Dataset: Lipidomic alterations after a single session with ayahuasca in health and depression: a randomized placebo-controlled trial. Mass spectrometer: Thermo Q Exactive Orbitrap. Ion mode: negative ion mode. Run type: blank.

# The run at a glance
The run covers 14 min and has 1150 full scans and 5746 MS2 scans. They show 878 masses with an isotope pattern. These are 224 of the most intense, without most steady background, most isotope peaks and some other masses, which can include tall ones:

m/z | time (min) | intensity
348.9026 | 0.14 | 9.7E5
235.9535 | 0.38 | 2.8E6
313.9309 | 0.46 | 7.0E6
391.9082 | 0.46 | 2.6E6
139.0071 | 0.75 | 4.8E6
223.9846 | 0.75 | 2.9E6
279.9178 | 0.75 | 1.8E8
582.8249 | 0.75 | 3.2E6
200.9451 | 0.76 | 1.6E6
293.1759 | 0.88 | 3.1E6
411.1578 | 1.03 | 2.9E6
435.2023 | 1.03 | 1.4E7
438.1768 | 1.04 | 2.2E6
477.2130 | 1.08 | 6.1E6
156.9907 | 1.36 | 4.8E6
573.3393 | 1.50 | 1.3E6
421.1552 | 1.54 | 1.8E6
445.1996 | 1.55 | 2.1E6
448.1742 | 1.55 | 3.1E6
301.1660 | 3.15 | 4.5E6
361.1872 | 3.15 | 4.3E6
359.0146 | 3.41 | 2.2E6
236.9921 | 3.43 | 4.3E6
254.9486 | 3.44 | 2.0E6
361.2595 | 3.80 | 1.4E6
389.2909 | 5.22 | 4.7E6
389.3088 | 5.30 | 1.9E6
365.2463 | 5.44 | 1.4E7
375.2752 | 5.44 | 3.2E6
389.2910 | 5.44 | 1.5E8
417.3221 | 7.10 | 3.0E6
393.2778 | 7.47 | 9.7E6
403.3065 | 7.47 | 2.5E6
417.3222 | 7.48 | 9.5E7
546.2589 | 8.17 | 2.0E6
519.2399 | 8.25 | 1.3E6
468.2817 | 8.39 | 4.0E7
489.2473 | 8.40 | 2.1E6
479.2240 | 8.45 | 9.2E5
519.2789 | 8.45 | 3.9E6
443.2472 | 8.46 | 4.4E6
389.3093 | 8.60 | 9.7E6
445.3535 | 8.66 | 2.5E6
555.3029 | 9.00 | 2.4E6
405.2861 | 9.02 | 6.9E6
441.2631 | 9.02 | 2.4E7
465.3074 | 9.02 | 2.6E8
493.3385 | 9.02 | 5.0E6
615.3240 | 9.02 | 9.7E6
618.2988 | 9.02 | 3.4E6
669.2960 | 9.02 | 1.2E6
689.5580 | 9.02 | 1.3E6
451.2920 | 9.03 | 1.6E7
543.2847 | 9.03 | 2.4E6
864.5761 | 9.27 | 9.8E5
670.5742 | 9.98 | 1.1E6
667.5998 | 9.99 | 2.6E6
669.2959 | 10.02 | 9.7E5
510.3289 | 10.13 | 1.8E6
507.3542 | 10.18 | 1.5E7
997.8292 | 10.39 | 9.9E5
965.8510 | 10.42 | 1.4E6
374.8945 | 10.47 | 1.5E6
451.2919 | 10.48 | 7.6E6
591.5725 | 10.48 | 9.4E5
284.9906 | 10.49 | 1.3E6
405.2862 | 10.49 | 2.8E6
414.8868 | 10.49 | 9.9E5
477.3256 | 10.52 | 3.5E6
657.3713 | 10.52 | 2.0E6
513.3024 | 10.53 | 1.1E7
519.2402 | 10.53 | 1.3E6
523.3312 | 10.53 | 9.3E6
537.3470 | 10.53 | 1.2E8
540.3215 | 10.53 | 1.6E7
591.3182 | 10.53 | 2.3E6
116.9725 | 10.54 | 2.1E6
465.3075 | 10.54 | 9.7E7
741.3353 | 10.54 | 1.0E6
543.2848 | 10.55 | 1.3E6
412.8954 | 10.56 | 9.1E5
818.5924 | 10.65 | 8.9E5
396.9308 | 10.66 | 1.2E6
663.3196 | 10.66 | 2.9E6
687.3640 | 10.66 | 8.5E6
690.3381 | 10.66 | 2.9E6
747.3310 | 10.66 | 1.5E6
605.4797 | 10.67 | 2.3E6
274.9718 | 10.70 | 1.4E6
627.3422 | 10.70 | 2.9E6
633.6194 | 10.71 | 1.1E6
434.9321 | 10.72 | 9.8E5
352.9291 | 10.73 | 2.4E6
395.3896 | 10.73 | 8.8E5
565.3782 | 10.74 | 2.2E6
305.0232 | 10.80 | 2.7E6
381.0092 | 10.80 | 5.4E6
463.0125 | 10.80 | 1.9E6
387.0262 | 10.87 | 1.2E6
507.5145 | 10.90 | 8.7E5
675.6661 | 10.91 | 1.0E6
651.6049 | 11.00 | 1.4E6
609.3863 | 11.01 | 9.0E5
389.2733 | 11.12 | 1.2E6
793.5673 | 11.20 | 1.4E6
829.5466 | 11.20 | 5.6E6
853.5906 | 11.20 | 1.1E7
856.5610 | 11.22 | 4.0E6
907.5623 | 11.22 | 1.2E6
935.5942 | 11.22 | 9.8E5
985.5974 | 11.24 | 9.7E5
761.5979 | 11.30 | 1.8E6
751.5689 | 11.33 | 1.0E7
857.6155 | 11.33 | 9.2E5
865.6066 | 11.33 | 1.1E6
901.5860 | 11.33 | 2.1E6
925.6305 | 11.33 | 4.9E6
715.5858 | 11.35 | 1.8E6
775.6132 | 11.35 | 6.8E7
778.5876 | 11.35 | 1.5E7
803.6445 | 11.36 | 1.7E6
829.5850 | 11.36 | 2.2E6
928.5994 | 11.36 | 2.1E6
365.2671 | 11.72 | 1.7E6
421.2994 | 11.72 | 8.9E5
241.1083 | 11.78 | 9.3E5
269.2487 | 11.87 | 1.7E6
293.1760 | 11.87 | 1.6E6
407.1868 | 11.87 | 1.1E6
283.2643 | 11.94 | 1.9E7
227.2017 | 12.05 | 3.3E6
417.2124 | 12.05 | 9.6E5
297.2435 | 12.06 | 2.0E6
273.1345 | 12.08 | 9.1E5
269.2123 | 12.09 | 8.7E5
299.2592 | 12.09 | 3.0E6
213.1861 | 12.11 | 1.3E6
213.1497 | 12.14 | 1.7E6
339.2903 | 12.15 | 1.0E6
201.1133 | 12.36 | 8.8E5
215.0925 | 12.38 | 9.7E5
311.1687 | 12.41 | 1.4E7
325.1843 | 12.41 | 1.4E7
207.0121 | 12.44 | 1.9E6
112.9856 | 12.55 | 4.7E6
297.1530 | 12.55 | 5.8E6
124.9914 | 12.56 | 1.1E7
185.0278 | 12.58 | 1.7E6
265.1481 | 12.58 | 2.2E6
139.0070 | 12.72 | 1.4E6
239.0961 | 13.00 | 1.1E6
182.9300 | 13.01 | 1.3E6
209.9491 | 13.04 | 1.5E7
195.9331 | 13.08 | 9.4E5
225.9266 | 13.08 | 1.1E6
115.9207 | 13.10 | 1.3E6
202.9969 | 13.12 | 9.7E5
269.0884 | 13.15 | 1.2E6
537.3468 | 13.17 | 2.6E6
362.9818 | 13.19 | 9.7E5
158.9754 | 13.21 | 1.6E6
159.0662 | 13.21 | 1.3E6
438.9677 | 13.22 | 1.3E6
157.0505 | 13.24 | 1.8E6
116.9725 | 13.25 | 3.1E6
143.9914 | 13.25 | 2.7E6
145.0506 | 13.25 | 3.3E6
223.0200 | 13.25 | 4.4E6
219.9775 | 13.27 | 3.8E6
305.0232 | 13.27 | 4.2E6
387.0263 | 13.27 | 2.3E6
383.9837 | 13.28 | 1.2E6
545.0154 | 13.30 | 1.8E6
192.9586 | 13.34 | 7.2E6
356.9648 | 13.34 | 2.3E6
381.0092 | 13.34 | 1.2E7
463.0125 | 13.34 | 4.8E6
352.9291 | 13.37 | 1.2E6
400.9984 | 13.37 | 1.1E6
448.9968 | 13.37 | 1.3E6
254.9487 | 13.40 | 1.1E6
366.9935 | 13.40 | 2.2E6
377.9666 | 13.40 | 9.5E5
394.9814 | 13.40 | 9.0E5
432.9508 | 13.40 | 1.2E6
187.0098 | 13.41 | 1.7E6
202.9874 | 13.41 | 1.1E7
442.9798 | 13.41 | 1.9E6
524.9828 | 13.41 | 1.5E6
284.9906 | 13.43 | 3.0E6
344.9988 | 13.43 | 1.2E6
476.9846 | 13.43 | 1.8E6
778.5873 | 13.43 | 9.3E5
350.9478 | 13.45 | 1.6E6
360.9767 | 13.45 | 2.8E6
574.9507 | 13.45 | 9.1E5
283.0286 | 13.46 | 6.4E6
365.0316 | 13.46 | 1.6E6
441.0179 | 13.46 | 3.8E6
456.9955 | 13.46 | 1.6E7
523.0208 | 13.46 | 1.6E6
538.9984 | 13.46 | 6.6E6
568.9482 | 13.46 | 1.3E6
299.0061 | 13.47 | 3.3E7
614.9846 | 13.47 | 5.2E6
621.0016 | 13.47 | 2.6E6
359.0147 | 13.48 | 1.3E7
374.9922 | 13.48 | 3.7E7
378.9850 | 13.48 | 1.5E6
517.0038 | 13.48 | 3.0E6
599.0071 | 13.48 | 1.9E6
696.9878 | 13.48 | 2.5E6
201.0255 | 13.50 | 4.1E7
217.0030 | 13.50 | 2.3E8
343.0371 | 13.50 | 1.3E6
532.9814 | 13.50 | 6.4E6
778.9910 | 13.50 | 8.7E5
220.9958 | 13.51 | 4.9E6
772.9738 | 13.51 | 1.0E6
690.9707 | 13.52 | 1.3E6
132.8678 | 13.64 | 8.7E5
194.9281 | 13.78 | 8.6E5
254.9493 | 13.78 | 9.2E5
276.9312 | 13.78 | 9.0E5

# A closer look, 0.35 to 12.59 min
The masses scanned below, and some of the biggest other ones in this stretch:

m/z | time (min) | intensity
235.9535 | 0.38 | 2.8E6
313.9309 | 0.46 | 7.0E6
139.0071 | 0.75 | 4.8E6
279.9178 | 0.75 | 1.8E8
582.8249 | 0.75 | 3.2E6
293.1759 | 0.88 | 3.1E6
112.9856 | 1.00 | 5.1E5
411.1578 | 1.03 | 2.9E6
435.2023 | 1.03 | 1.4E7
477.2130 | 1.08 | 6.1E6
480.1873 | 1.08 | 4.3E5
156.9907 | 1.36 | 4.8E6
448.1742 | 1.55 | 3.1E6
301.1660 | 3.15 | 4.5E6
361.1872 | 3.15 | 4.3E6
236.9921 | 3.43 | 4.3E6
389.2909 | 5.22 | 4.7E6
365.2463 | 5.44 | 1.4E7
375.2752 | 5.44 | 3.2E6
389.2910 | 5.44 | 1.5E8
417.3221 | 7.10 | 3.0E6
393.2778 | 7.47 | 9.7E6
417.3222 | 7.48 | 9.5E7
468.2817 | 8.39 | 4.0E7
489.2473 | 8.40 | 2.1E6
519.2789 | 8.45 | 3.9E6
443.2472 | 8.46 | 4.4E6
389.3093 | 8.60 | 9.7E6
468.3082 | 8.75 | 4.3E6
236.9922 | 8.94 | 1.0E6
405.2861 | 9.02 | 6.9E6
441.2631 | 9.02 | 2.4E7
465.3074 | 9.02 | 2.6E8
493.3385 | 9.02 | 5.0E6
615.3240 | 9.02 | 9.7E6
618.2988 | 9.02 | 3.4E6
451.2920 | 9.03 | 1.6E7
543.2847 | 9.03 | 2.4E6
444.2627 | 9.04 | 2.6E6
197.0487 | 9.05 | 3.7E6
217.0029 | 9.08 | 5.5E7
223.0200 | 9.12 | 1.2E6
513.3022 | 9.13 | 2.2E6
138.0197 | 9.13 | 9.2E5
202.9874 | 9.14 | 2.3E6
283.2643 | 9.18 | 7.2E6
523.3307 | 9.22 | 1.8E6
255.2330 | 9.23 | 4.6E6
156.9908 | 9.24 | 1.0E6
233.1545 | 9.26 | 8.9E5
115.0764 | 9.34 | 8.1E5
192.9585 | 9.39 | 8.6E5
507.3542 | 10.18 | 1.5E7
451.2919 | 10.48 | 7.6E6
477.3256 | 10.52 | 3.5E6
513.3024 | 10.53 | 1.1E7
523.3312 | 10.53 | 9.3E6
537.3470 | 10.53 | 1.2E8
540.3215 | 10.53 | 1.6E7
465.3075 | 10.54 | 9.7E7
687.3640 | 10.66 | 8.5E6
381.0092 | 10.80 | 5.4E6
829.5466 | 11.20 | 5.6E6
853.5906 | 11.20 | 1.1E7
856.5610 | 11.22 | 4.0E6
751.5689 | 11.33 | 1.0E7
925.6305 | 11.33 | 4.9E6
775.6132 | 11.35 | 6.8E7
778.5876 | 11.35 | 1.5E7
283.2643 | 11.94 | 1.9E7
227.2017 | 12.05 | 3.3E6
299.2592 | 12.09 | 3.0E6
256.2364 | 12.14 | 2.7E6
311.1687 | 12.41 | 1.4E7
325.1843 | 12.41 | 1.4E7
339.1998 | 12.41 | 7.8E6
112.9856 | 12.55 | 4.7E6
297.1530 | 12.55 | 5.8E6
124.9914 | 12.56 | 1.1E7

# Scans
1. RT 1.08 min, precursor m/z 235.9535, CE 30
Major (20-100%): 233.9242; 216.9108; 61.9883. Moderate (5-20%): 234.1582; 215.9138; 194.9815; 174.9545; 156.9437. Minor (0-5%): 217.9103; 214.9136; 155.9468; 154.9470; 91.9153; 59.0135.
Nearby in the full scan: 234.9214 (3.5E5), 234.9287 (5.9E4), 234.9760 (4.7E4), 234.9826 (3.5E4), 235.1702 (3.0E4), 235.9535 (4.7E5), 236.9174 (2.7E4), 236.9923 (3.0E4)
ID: Likely inorganic or metal-containing ion. Estimated probability 0.80.

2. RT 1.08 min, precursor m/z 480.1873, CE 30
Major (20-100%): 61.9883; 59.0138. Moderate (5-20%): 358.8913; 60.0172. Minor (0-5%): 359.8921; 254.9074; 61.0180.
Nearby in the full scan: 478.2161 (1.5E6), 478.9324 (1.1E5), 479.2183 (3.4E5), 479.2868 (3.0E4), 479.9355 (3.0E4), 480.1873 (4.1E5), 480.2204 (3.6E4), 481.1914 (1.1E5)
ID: Fragments with one fitting formula: 59.0138 C2H3O2-. Formula candidates: C23H30NO10- 0.85.

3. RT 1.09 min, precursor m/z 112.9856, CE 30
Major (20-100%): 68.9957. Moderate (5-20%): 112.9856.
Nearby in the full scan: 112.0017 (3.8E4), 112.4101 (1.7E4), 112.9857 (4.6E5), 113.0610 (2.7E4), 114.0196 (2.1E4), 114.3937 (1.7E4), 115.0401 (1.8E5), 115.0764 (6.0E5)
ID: Tentatively Trifluoroacetic acid, O=C(O)C(F)(F)F (C2HF3O2, [M-H]-). Estimated probability 0.69. Class: Carboxylic acids and derivatives.
Peak formulas, by exact mass:
  112.9856: C2F3O2- precursor
  68.9957: CF3- (loss of CO2)
Ranked candidates for C2HF3O2 [M-H]-:
  0.69 Trifluoroacetic acid, O=C(O)C(F)(F)F
  0.31 other

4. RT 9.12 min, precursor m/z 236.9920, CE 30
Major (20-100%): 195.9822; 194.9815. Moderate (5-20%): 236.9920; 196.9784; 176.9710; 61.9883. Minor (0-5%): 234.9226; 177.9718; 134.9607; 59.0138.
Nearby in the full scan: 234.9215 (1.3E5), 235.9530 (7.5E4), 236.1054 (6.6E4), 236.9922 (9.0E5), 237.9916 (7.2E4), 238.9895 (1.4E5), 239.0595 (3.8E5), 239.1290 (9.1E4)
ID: Likely inorganic or metal-containing ion. Estimated probability 0.80.

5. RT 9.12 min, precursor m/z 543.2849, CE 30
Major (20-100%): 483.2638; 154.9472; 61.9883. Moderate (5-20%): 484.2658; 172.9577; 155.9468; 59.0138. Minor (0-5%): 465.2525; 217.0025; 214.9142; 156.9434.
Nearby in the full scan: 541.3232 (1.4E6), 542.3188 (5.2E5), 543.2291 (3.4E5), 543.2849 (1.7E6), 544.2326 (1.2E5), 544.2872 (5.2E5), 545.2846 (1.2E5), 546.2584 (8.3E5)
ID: Precursor loses C2H4O2 to 483.2638. Fragments with one fitting formula: 59.0138 C2H3O2-.

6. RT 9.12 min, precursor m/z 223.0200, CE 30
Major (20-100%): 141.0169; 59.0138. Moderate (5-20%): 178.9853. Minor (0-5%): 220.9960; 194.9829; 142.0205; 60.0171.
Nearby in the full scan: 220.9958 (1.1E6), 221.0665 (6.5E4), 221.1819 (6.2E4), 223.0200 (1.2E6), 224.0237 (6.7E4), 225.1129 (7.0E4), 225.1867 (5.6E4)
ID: Reads as salt cluster ion (C6H9O6Na2-). Estimated probability 0.97.

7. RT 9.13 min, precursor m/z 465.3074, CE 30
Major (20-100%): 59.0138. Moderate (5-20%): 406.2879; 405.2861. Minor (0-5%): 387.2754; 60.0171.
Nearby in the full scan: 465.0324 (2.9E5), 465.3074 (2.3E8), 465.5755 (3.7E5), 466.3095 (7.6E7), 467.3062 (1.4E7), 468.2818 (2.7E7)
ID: Precursor loses C2H4O2 to 405.2861. Formula candidates: C23H45O9- 0.88. Under C23H45O9-: fragment formulas: 405.2861 C21H41O7-, 59.0138 C2H3O2-.

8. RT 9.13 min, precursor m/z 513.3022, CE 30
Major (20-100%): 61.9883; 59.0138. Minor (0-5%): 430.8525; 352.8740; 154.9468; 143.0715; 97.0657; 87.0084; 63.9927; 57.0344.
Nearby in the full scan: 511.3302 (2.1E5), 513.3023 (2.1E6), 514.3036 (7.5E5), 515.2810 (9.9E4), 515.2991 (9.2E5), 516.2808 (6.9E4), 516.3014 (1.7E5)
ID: Fragments with one fitting formula: 59.0138 C2H3O2-. Formula candidates: C22H45N2O11- 0.34.

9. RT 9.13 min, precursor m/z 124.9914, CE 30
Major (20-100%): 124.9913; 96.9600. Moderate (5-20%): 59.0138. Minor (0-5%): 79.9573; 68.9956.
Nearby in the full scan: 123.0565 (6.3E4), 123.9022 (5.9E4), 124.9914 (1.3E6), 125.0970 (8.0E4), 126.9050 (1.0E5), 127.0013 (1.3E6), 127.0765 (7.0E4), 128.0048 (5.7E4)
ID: [M-H]- of C2H6O4S, probably Ethyl sulfate, CCOS(=O)(=O)O. Estimated probability 0.88. Class: Organic sulfuric acids and derivatives.
Peak formulas, by exact mass:
  124.9913: C2H5O4S- precursor
  96.9600: HO4S- hydrogen sulfate
  59.0138: C2H3O2- (loss of H2O2S)
Ranked candidates for C2H6O4S [M-H]-:
  0.88 Ethyl sulfate, CCOS(=O)(=O)O
  0.12 other

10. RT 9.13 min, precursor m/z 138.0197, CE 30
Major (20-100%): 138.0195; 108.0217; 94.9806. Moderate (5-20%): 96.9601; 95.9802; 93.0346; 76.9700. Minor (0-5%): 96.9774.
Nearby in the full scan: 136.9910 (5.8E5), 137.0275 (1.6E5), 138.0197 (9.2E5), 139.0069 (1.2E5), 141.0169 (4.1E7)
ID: The ion is C6H4NO3-. Some main peaks are unassigned, so the spectrum may be mixed.

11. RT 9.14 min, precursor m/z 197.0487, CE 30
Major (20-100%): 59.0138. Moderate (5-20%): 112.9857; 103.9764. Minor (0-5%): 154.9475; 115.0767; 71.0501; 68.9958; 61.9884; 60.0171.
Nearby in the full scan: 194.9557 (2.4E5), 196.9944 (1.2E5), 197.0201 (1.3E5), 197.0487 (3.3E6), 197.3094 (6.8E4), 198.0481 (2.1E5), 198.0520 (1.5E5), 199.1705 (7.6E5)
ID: Fragments with one fitting formula: 59.0138 C2H3O2-. Formula candidates: C6H13O5S- 0.88. The first would be C6H14O5S as [M-H]-.

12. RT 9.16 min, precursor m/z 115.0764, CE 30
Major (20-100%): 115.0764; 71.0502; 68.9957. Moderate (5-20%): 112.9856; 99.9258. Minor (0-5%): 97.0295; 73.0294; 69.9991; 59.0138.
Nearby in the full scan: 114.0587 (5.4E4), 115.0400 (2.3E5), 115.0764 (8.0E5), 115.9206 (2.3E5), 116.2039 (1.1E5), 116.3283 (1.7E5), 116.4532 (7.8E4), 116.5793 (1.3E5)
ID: C6H11O2-; most likely C6H12O2 as [M-H]-. No structure assigned.

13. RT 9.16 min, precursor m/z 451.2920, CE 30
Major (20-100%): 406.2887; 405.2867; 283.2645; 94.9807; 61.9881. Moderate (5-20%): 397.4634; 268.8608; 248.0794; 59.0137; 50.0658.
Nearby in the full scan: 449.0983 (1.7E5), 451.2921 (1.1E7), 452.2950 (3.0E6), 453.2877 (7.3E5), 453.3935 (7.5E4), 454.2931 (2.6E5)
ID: Precursor loses CH2O2 to 405.2867. Fragments with one fitting formula: 59.0137 C2H3O2-.

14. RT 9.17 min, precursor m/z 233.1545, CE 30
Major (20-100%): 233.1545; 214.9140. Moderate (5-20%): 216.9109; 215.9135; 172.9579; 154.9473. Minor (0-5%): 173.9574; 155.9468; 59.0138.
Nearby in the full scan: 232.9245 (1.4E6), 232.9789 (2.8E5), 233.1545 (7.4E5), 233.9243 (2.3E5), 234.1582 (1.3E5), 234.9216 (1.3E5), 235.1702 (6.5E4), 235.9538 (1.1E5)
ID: Likely inorganic or metal-containing ion. Estimated probability 0.80. The spectrum may be mixed.

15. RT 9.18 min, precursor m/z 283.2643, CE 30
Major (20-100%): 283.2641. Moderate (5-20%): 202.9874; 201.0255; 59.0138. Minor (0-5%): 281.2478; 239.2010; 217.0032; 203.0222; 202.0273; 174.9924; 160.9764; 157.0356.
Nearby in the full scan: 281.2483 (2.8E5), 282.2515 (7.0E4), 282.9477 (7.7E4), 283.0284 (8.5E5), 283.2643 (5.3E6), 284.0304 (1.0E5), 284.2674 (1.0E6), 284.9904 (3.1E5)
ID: C18H35O2-; most likely C18H36O2 as [M-H]-. No structure assigned.

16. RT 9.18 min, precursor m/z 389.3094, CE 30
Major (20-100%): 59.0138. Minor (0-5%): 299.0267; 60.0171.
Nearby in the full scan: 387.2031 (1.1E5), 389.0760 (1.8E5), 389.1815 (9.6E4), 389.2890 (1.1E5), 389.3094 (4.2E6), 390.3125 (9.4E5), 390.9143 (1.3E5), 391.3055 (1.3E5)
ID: Fragments with one fitting formula: 59.0138 C2H3O2-. Formula candidates: C22H45O3S- 0.44.

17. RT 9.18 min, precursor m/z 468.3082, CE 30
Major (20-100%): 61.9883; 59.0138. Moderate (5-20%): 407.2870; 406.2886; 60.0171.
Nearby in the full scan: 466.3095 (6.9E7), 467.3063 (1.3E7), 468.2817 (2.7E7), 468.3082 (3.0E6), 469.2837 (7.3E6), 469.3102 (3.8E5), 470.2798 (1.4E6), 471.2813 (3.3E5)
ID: Fragments with one fitting formula: 59.0138 C2H3O2-. Formula candidates: C24H42N3O6- 0.54; C22H47NO7P- 0.21. The spectrum may be mixed.

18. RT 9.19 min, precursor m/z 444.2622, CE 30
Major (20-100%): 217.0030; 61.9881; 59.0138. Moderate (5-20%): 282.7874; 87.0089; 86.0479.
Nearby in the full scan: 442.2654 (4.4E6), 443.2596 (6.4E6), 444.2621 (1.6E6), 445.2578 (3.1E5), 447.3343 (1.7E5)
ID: Fragments with one fitting formula: 87.0089 C3H3O3-, 59.0138 C2H3O2-.

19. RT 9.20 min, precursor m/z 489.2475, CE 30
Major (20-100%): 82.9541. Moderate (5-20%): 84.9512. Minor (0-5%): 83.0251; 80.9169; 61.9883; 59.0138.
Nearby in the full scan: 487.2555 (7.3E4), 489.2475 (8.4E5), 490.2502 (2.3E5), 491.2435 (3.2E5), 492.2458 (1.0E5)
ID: Formula candidates: C21H42ClO10- 0.13.

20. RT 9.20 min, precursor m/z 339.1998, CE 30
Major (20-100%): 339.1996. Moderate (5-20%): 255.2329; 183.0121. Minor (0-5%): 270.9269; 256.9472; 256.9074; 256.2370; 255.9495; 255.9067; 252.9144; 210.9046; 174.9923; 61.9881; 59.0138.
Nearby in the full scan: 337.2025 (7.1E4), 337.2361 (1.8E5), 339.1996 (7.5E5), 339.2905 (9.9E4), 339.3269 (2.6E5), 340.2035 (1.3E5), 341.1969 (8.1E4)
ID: Ion formula probably C19H31O3S-.

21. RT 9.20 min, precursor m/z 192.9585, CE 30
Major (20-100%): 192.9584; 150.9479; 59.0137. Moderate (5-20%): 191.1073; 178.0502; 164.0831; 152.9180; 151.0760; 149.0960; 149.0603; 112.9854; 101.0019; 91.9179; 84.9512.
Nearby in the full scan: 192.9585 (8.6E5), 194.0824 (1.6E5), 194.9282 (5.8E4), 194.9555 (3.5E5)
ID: Reads as calcium adduct ion (CaC4H6O4Cl-). Estimated probability 0.50.

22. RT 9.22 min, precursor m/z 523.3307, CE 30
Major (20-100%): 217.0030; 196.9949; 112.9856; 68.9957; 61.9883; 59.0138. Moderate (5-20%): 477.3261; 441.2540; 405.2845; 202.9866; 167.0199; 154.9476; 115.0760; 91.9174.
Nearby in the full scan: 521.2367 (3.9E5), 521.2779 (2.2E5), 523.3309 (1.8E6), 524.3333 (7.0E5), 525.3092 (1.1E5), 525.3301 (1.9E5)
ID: Precursor loses CH2O2 to 477.3261. Fragments with one fitting formula: 115.0760 C6H11O2-, 59.0138 C2H3O2-.

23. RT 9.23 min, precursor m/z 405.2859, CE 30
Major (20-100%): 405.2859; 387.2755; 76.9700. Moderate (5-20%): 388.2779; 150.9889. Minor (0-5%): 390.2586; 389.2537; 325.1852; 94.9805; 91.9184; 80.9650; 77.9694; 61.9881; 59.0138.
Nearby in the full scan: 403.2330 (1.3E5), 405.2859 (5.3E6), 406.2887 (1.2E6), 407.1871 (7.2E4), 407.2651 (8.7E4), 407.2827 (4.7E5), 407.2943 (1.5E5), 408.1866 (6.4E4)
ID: Precursor loses H2O to 387.2755. Fragments with one fitting formula: 59.0138 C2H3O2-.

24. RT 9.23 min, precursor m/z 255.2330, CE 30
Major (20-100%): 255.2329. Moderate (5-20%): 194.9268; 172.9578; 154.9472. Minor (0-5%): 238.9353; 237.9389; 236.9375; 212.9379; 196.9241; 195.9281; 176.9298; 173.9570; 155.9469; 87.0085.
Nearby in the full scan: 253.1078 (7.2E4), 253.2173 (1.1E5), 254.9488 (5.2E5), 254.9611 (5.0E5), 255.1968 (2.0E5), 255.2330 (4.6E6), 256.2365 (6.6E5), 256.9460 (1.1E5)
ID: The ion is C16H31O2-.

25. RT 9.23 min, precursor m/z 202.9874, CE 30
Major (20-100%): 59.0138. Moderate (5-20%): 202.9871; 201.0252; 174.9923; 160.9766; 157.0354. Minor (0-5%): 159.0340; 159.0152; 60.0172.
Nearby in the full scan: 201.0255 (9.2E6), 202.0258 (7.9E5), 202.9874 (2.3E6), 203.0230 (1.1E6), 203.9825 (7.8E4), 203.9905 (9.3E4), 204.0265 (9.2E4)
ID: Precursor loses CO to 174.9923. Fragments with one fitting formula: 59.0138 C2H3O2-. Formula candidates: C3H9O6P2- 0.19.

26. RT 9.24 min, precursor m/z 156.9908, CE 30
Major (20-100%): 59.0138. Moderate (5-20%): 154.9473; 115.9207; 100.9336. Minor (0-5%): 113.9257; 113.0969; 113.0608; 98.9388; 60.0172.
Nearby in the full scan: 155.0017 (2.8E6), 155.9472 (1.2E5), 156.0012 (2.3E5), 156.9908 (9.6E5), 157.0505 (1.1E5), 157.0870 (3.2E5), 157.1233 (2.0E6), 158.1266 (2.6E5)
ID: Precursor loses H3PO4 to 59.0138. Fragments with one fitting formula: 59.0138 C2H3O2-. The spectrum may be mixed.

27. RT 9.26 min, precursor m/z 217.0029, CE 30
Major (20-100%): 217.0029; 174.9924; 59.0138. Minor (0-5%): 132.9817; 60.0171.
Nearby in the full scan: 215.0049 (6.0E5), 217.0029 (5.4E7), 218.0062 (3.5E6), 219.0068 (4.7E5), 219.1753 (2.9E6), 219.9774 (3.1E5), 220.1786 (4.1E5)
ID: Precursor loses C2H2O to 174.9924. Fragments with one fitting formula: 59.0138 C2H3O2-.

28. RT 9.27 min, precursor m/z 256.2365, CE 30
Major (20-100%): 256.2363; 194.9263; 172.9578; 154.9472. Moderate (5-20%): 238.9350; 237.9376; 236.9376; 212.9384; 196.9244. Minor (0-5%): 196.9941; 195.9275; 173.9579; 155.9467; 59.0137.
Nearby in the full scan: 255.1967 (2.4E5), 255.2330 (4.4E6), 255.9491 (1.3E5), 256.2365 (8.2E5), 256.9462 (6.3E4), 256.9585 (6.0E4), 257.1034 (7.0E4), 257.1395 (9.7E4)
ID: The ion is C16H31O2-. What was isolated is the M+1 isotope of that ion.

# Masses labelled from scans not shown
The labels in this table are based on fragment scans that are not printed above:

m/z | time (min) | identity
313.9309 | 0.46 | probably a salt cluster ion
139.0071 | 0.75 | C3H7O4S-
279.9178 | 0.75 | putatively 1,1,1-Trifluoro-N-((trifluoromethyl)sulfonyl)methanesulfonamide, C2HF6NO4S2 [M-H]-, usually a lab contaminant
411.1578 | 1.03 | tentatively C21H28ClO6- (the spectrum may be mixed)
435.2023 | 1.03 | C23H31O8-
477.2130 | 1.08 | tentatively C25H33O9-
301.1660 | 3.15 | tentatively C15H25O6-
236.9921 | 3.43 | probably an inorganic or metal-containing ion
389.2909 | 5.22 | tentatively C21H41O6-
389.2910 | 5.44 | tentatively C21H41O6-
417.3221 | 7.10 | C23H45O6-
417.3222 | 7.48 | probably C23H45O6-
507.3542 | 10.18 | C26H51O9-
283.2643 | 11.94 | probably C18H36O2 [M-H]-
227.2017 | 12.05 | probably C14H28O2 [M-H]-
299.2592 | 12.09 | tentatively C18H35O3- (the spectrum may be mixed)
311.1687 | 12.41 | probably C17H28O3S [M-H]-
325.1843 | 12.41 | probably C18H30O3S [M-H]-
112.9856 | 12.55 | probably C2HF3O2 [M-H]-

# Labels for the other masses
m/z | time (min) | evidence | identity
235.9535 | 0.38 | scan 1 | probably an inorganic or metal-containing ion
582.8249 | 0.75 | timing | probably [2M+Na-2H]- of the molecule that gives 279.9178 (C2HF6NO4S2), usually a lab contaminant
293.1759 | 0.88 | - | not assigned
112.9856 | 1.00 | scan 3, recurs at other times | tentatively Trifluoroacetic acid, C2HF3O2 [M-H]-, usually a lab contaminant (perhaps background, or a peak's tail)
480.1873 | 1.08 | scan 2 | not assigned
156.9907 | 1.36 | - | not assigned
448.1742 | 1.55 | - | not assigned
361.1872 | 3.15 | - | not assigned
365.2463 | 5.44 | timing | probably [M+Cl]- of the molecule that gives 389.2910 (tentatively C19H38O4)
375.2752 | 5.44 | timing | probably [M+HCOO]- of the molecule that gives 389.2910 (tentatively C19H38O4)
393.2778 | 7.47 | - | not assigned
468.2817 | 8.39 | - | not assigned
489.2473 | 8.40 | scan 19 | not assigned
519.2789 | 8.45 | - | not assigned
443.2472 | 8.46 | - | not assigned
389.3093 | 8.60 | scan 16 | not assigned
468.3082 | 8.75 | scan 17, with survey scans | probably an isotope peak of 465.3074
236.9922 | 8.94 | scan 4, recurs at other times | probably an inorganic or metal-containing ion (perhaps background, or a peak's tail)
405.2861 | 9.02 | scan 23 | not assigned
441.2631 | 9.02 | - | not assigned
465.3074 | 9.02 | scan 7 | not assigned
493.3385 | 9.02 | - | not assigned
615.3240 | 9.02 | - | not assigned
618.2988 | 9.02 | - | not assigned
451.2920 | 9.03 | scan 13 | not assigned
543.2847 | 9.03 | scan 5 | not assigned
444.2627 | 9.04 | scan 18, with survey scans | probably an isotope peak of 441.2631
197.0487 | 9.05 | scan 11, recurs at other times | not assigned (perhaps background, or a peak's tail)
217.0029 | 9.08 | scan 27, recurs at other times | not assigned (perhaps background, or a peak's tail)
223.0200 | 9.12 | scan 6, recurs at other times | probably a salt cluster ion (perhaps background, or a peak's tail)
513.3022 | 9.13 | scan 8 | not assigned
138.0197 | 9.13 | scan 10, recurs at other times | probably C6H4NO3- (the spectrum may be mixed) (perhaps background, or a peak's tail)
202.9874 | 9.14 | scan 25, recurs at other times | not assigned (perhaps background, or a peak's tail)
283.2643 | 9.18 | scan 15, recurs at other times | probably C18H36O2 [M-H]- (perhaps background, or a peak's tail)
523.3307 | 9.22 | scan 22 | not assigned
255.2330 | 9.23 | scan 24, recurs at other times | probably C16H31O2- (perhaps background, or a peak's tail)
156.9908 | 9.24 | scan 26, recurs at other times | not assigned (perhaps background, or a peak's tail)
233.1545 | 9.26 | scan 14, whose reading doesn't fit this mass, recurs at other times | not assigned (perhaps background, or a peak's tail)
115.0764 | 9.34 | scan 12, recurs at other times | probably C6H12O2 [M-H]- (perhaps background, or a peak's tail)
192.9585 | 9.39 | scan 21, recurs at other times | probably a calcium adduct ion (perhaps background, or a peak's tail)
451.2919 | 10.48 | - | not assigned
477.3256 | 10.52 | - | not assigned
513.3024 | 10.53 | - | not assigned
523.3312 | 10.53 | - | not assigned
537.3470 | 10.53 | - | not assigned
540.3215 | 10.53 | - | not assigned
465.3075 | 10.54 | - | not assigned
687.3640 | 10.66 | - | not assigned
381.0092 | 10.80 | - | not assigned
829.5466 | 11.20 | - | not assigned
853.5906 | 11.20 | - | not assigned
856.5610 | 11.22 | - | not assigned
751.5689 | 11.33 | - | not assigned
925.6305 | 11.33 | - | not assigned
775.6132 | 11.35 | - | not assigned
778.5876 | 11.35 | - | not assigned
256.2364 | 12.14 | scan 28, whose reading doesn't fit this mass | not assigned
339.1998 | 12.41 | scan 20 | tentatively C19H31O3S-
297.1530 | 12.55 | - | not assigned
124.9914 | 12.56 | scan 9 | likely Ethyl sulfate, C2H6O4S [M-H]-

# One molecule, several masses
- At 0.75 min, 2 masses probably come from one molecule, putatively 1,1,1-Trifluoro-N-((trifluoromethyl)sulfonyl)methanesulfonamide (C2HF6NO4S2), usually a lab contaminant: 279.9178 [M-H]- and 582.8249 [2M+Na-2H]-.
- At 5.44 min, 3 masses probably come from one molecule, C19H38O4: 389.2910 [M+CH3COO]-, 375.2752 [M+HCOO]- and 365.2463 [M+Cl]-.